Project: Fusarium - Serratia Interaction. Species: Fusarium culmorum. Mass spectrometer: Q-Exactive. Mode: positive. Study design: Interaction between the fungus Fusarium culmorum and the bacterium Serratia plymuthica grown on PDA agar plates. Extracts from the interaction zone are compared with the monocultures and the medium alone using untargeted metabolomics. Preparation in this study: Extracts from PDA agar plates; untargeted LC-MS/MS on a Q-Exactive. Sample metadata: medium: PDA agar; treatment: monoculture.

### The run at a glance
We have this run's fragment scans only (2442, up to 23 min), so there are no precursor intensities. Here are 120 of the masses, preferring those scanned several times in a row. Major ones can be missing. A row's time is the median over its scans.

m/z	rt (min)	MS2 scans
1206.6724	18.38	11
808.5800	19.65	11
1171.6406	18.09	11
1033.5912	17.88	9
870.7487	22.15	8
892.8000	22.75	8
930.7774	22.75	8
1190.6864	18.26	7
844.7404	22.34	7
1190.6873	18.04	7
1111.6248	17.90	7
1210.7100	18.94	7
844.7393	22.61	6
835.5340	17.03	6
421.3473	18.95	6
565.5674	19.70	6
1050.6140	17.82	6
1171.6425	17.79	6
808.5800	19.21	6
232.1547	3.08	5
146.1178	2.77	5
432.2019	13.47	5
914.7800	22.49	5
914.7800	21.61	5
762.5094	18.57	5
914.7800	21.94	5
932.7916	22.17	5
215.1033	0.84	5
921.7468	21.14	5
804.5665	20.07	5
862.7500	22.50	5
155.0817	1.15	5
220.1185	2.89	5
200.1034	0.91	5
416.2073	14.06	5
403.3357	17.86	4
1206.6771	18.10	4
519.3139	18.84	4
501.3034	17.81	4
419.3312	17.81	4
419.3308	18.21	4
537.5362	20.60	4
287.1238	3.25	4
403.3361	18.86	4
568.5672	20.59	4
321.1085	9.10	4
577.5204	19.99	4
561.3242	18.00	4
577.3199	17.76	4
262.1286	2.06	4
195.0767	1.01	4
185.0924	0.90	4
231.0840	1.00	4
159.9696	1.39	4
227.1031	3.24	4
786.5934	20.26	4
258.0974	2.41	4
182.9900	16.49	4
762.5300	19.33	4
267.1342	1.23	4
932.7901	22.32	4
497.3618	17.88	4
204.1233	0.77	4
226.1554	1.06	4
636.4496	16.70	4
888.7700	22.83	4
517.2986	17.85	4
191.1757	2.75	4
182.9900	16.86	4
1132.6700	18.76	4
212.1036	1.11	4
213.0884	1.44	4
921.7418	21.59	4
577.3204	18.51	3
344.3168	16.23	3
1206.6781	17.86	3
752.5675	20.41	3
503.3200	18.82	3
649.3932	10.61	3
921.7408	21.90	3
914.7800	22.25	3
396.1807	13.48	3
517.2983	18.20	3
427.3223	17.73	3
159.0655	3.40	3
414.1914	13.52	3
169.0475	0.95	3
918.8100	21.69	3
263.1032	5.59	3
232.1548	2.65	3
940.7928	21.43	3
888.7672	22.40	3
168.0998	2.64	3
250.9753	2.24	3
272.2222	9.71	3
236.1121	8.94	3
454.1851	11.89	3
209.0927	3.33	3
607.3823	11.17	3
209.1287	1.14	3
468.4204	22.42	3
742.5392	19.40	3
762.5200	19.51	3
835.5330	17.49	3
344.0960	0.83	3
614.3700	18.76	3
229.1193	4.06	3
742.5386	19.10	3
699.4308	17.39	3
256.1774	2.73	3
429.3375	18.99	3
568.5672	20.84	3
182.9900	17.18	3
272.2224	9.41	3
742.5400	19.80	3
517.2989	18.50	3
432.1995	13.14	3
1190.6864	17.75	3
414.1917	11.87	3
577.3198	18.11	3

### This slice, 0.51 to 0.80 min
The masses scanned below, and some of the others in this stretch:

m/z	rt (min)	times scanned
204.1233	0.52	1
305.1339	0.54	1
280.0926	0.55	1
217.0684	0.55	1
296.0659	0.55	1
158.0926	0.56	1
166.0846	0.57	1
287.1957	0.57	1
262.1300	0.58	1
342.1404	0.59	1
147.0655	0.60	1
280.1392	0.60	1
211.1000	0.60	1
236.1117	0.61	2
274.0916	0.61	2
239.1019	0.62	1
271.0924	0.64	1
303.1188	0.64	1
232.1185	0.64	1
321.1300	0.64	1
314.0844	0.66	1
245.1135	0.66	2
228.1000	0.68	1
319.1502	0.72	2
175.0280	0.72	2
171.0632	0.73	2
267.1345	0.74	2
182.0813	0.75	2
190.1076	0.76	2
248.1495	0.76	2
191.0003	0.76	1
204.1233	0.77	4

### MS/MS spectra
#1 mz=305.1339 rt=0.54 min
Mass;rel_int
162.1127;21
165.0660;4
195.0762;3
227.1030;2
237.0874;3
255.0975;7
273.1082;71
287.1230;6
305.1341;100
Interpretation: Best ion formula, uncertain: C12H21N2O7+. Confidence 0.59.
Annotated peaks: 162.1127: C7H16NO3+; 165.0660: C8H9N2O2+; 237.0874: C11H13N2O4+; 255.0975: C11H15N2O5+; 273.1082: C11H17N2O6+ (loss of CH4O); 287.1230: C12H19N2O6+ (loss of H2O); 305.1341: C12H21N2O7+ (precursor)
Possible structures for C12H20N2O7 [M+H]+ (probability): 9% Deoxyfructosazine, OCC(O)C(O)Cc1cnc(C(O)C(O)C(O)CO)cn1; 7% COC1=C(NCCO)C(O)C(O)(CO)CC1=NCC(=O)O (in silico); 5% OCC(O)C(O)Cc1cncc(C(O)C(O)C(O)CO)n1; 79% something else

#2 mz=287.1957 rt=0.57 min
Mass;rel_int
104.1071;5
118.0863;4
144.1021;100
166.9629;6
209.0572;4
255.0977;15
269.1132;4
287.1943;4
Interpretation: Best ion formula, uncertain: C14H27N2O4+. This scan alone may not settle the call. Confidence 0.84.
Annotated peaks: 104.1071: C5H14NO+; 144.1021: C7H14NO2+; 287.1943: C14H27N2O4+ (precursor)

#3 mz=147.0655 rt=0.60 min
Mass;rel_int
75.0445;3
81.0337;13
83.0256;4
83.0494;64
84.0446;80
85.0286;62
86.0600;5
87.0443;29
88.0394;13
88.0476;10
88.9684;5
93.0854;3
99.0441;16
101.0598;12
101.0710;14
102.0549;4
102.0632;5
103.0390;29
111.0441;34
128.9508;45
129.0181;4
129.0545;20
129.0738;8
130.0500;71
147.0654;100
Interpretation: Ion formula C6H11O4+; adduct and structure open. Confidence 1.00.
Annotated peaks: 81.0337: C5H5O+; 83.0494: C5H7O+ (loss of CH2O2 + H2O); 85.0286: C4H5O2+ (loss of C2H6O2); 87.0443: C4H7O2+ (loss of C2H4O2); 99.0441: C5H7O2+ (loss of CH4O2); 101.0598: C5H9O2+ (loss of CH2O2); 103.0390: C4H7O3+ (loss of C2H4O); 111.0441: C6H7O2+ (loss of 2 H2O); 129.0545: C6H9O3+ (loss of H2O); 147.0654: C6H11O4+ (precursor)

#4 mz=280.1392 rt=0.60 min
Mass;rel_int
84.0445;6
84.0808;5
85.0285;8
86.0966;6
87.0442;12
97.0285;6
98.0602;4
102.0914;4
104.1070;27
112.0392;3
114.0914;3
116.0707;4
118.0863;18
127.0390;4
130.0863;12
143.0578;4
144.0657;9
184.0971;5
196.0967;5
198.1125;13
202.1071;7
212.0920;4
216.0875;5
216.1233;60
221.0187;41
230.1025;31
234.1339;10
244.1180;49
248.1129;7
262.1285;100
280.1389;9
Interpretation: C11H22NO7+; most likely C11H21NO7 as [M+H]+. No structure assigned. Confidence 0.98.
Annotated peaks: 84.0445: C4H6NO+; 84.0808: C5H10N+; 85.0285: C4H5O2+; 86.0966: C5H12N+; 87.0442: C4H7O2+; 97.0285: C5H5O2+; 98.0602: C5H8NO+; 104.1070: C5H14NO+; 118.0863: C5H12NO2+; 127.0390: C6H7O3+; 130.0863: C6H12NO2+; 144.0657: C6H10NO3+; 184.0971: C9H14NO3+; 196.0967: C10H14NO3+; 198.1125: C10H16NO3+; 202.1071: C9H16NO4+ (loss of C2H6O3); 216.0875: C9H14NO5+; 216.1233: C10H18NO4+ (loss of CH2O2 + H2O); 230.1025: C10H16NO5+; 234.1339: C10H20NO5+ (loss of CH2O2); 244.1180: C11H18NO5+ (loss of 2 H2O); 248.1129: C10H18NO6+ (loss of CH4O); 262.1285: C11H20NO6+ (loss of H2O); 280.1389: C11H22NO7+ (precursor)
Possible structures for C11H21NO7 [M+H]+ (probability): 10% N-(1-Deoxy-1-fructosyl)valine, CC(C)C(NCC1(O)OC(CO)C(O)C1O)C(=O)O; 7% N-(1-deoxy-fructopyranos-1-yl)-valine betaine, CC(C)C(NCC1(O)OCC(O)C(O)C1O)C(=O)O; 5% CC(C)C(NCC(=O)C(O)C(O)C(O)CO)C(=O)O; 4% CC(C)C(NC(C=O)C(O)C(O)C(O)CO)C(=O)O; 74% something else

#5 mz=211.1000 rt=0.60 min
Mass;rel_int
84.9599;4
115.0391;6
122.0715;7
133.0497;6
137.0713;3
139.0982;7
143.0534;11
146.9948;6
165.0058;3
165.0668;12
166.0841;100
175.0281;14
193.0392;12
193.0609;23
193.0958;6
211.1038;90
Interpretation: Low-mass fragments fit 122.0715 C6H8N3+.

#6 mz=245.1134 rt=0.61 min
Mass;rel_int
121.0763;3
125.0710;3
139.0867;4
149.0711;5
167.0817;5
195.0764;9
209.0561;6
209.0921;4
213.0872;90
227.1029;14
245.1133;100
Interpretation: C10H17N2O5+; most likely C10H16N2O5 as [M+H]+. No structure assigned. Confidence 0.94.
Annotated peaks: 139.0867: C7H11N2O+; 149.0711: C8H9N2O+; 167.0817: C8H11N2O2+ (loss of C2H6O3); 195.0764: C9H11N2O3+; 209.0921: C10H13N2O3+ (loss of 2 H2O); 213.0872: C9H13N2O4+ (loss of CH4O); 227.1029: C10H15N2O4+ (loss of H2O); 245.1133: C10H17N2O5+ (precursor)

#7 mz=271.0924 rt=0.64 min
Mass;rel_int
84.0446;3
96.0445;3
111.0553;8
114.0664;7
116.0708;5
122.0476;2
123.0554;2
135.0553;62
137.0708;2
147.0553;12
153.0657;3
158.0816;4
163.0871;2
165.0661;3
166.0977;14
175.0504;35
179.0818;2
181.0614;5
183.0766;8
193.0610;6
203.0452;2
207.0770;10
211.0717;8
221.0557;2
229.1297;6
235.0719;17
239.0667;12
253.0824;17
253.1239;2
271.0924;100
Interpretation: Ion formula C11H15N2O6+; adduct and structure open. Confidence 1.00.
Annotated peaks: 84.0446: C4H6NO+; 96.0445: C5H6NO+; 111.0553: C5H7N2O+; 116.0708: C5H10NO2+; 135.0553: C7H7N2O+; 147.0553: C8H7N2O+; 153.0657: C7H9N2O2+; 158.0816: C7H12NO3+; 165.0661: C8H9N2O2+; 175.0504: C9H7N2O2+; 181.0614: C8H9N2O3+ (loss of C3H6O3); 183.0766: C8H11N2O3+ (loss of C3H4O3); 193.0610: C9H9N2O3+ (loss of C2H6O3); 207.0770: C10H11N2O3+ (loss of CH2O2 + H2O); 211.0717: C9H11N2O4+ (loss of C2H4O2); 235.0719: C11H11N2O4+ (loss of 2 H2O); 239.0667: C10H11N2O5+ (loss of CH4O); 253.0824: C11H13N2O5+ (loss of H2O); 271.0924: C11H15N2O6+ (precursor)

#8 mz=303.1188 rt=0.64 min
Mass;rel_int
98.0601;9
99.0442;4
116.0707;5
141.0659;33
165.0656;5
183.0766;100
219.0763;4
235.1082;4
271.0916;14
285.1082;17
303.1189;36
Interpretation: Best ion formula, uncertain: C12H19N2O7+. Confidence 0.90.
Annotated peaks: 98.0601: C5H8NO+; 116.0707: C5H10NO2+; 141.0659: C6H9N2O2+; 165.0656: C8H9N2O2+; 183.0766: C8H11N2O3+; 219.0763: C11H11N2O3+; 271.0916: C11H15N2O6+ (loss of CH4O); 285.1082: C12H17N2O6+ (loss of H2O); 303.1189: C12H19N2O7+ (precursor)

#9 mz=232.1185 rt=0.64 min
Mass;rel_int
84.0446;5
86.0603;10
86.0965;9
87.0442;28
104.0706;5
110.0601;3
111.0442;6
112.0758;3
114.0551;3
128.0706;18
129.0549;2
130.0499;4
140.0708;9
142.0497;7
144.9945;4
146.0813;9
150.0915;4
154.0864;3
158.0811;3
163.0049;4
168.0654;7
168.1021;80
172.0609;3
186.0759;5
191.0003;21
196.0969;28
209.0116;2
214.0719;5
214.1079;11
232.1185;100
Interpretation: C10H18NO5+; most likely C10H17NO5 as [M+H]+. No structure assigned. Confidence 0.83.
Annotated peaks: 84.0446: C4H6NO+; 86.0603: C4H8NO+; 86.0965: C5H12N+; 87.0442: C4H7O2+; 104.0706: C4H10NO2+; 110.0601: C6H8NO+; 111.0442: C6H7O2+; 114.0551: C5H8NO2+; 128.0706: C6H10NO2+; 130.0499: C5H8NO3+; 140.0708: C7H10NO2+ (loss of C3H8O3); 142.0497: C6H8NO3+ (loss of C4H10O2); 146.0813: C6H12NO3+ (loss of C4H6O2); 150.0915: C9H12NO+; 168.0654: C8H10NO3+; 168.1021: C9H14NO2+ (loss of CH2O2 + H2O); 186.0759: C8H12NO4+ (loss of C2H6O); 196.0969: C10H14NO3+ (loss of 2 H2O); 214.1079: C10H16NO4+ (loss of H2O); 232.1185: C10H18NO5+ (precursor)

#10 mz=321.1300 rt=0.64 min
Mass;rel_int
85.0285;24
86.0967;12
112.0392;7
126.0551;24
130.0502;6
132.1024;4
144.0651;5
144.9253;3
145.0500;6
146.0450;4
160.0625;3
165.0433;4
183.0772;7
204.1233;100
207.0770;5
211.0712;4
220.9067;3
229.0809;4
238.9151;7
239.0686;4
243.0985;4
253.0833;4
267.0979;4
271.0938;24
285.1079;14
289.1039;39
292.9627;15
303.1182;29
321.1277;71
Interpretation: Best ion formula, uncertain: C12H21N2O8+. Confidence 0.79.
Annotated peaks: 85.0285: C4H5O2+; 86.0967: C5H12N+; 112.0392: C5H6NO2+; 126.0551: C6H8NO2+; 130.0502: C5H8NO3+; 144.0651: C6H10NO3+; 145.0500: C6H9O4+; 183.0772: C8H11N2O3+; 204.1233: C9H18NO4+; 207.0770: C10H11N2O3+; 211.0712: C9H11N2O4+; 253.0833: C11H13N2O5+; 271.0938: C11H15N2O6+; 285.1079: C12H17N2O6+ (loss of 2 H2O); 289.1039: C11H17N2O7+ (loss of CH4O); 303.1182: C12H19N2O7+ (loss of H2O); 321.1277: C12H21N2O8+ (precursor)
Possible structures for C12H20N2O8 [M+H]+ (probability): 43% Fructosazine, OCC(O)C(O)C(O)c1cnc(C(O)C(O)C(O)CO)cn1; 57% something else

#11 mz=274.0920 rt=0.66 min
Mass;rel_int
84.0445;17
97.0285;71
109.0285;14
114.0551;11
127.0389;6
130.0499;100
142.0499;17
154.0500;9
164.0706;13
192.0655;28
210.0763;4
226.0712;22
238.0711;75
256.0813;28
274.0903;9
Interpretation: Ion formula C11H16NO7+; adduct and structure open. Confidence 0.99. Likely class: Carboxylic acids and derivatives.
Annotated peaks: 84.0445: C4H6NO+; 97.0285: C5H5O2+; 109.0285: C6H5O2+; 114.0551: C5H8NO2+; 127.0389: C6H7O3+; 130.0499: C5H8NO3+; 142.0499: C6H8NO3+; 154.0500: C7H8NO3+; 164.0706: C9H10NO2+; 192.0655: C10H10NO3+; 210.0763: C10H12NO4+ (loss of CH2O2 + H2O); 226.0712: C10H12NO5+ (loss of CH4O2); 238.0711: C11H12NO5+ (loss of 2 H2O); 256.0813: C11H14NO6+ (loss of H2O); 274.0903: C11H16NO7+ (precursor)
Possible structures for C11H17NO8 [M+H-H2O]+ (probability): 12% N-Fructosyl pyroglutamate, O=C(O)C1CCC(=O)N1CC1(O)OC(CO)C(O)C1O; 7% O=C(O)C1CCC(=O)N1CC1(O)OCC(O)C(O)C1O; 4% O=C(CN1C(=O)CCC1C(=O)O)C(O)C(O)C(O)CO; 77% something else

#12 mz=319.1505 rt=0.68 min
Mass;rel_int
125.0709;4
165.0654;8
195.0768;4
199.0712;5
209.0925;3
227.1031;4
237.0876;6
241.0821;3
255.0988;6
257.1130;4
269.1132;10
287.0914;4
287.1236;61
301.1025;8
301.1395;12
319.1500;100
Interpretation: C13H23N2O7+; most likely C13H22N2O7 as [M+H]+. No structure assigned. Confidence 0.70.
Annotated peaks: 125.0709: C6H9N2O+; 165.0654: C8H9N2O2+; 199.0712: C8H11N2O4+; 209.0925: C10H13N2O3+; 227.1031: C10H15N2O4+ (loss of C3H8O3); 237.0876: C11H13N2O4+; 241.0821: C10H13N2O5+; 255.0988: C11H15N2O5+; 257.1130: C11H17N2O5+ (loss of C2H6O2); 269.1132: C12H17N2O5+; 287.1236: C12H19N2O6+ (loss of CH4O); 301.1395: C13H21N2O6+ (loss of H2O); 319.1500: C13H23N2O7+ (precursor)

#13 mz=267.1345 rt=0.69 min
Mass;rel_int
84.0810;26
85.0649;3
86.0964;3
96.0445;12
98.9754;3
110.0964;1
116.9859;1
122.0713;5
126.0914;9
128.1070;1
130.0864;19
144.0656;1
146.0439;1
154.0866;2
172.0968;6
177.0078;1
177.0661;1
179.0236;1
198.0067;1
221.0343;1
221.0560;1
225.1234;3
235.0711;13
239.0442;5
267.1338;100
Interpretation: Best ion formula, uncertain: C13H19N2O4+. This scan alone may not settle the call. Confidence 0.89.
Annotated peaks: 84.0810: C5H10N+; 85.0649: C5H9O+; 86.0964: C5H12N+; 96.0445: C5H6NO+; 110.0964: C7H12N+; 126.0914: C7H12NO+; 128.1070: C7H14NO+; 130.0864: C6H12NO2+; 144.0656: C6H10NO3+; 154.0866: C8H12NO2+; 172.0968: C8H14NO3+ (loss of C5H5NO); 225.1234: C11H17N2O3+ (loss of C2H2O); 267.1338: C13H19N2O4+ (precursor)
Possible structures for C13H18N2O4 [M+H]+ (probability): 10% CC(=O)NC(CCCCn1ccc(=O)cc1)C(=O)O (in silico); 3% CC(=O)NC(CCCC[n+]1cccc(O)c1)C(=O)[O-] (in silico); 87% something else

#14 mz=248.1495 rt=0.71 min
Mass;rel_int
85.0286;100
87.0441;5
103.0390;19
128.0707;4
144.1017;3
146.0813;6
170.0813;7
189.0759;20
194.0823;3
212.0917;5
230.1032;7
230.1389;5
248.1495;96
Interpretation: acylcarnitine; CAR 4:0;O; C11H21NO5; [M+H]+.
Annotated peaks: 85.0286: C4H5O2+; 87.0441: C4H7O2+; 103.0390: C4H7O3+; 128.0707: C6H10NO2+; 146.0813: C6H12NO3+; 170.0813: C8H12NO3+; 189.0759: C8H13O5+ (loss of C3H9N); 230.1389: C11H20NO4+ (loss of H2O); 248.1495: C11H22NO5+ (precursor)

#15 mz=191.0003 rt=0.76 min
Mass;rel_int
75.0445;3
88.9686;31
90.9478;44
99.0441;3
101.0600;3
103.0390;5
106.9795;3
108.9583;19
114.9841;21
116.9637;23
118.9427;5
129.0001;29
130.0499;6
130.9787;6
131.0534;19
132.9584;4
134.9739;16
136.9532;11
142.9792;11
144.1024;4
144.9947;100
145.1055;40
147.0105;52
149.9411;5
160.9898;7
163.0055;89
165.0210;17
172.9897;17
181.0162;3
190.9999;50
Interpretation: Likely iron adduct ion: FeC5H11O4+. Confidence 0.97.

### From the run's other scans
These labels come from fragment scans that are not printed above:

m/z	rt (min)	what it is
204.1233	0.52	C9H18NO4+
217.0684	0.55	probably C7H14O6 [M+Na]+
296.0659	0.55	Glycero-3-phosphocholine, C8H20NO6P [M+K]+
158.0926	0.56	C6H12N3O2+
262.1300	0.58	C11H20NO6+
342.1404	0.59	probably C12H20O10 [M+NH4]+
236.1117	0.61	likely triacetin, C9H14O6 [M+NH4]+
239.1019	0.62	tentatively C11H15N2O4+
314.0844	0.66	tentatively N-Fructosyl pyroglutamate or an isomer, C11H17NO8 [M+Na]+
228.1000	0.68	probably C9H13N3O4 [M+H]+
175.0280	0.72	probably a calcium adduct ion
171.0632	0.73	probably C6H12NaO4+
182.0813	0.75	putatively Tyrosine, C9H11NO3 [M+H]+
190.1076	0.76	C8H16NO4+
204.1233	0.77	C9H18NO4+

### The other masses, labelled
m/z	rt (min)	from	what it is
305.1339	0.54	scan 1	tentatively C12H21N2O7+
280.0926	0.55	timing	probably [M+Na]+ of the molecule that gives 296.0659 (Glycero-3-phosphocholine)
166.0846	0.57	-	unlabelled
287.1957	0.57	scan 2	tentatively C14H27N2O4+
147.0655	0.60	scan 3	C6H11O4+
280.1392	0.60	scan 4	probably C11H21NO7 [M+H]+
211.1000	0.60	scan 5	unlabelled
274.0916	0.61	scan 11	C11H16NO7+
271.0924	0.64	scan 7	C11H15N2O6+
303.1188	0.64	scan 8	tentatively C12H19N2O7+
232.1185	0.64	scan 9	probably C10H17NO5 [M+H]+
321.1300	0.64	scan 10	tentatively C12H21N2O8+
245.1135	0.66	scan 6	probably C10H16N2O5 [M+H]+
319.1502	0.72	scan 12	probably C13H22N2O7 [M+H]+
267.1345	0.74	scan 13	tentatively C13H19N2O4+
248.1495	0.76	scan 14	CAR 4:0;O, C11H21NO5 [M+H]+
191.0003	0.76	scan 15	probably an iron adduct ion

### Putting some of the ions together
- At 0.55 min, 2 masses probably come from one molecule, Glycero-3-phosphocholine (C8H20NO6P): 296.0659 [M+K]+ and 280.0926 [M+Na]+.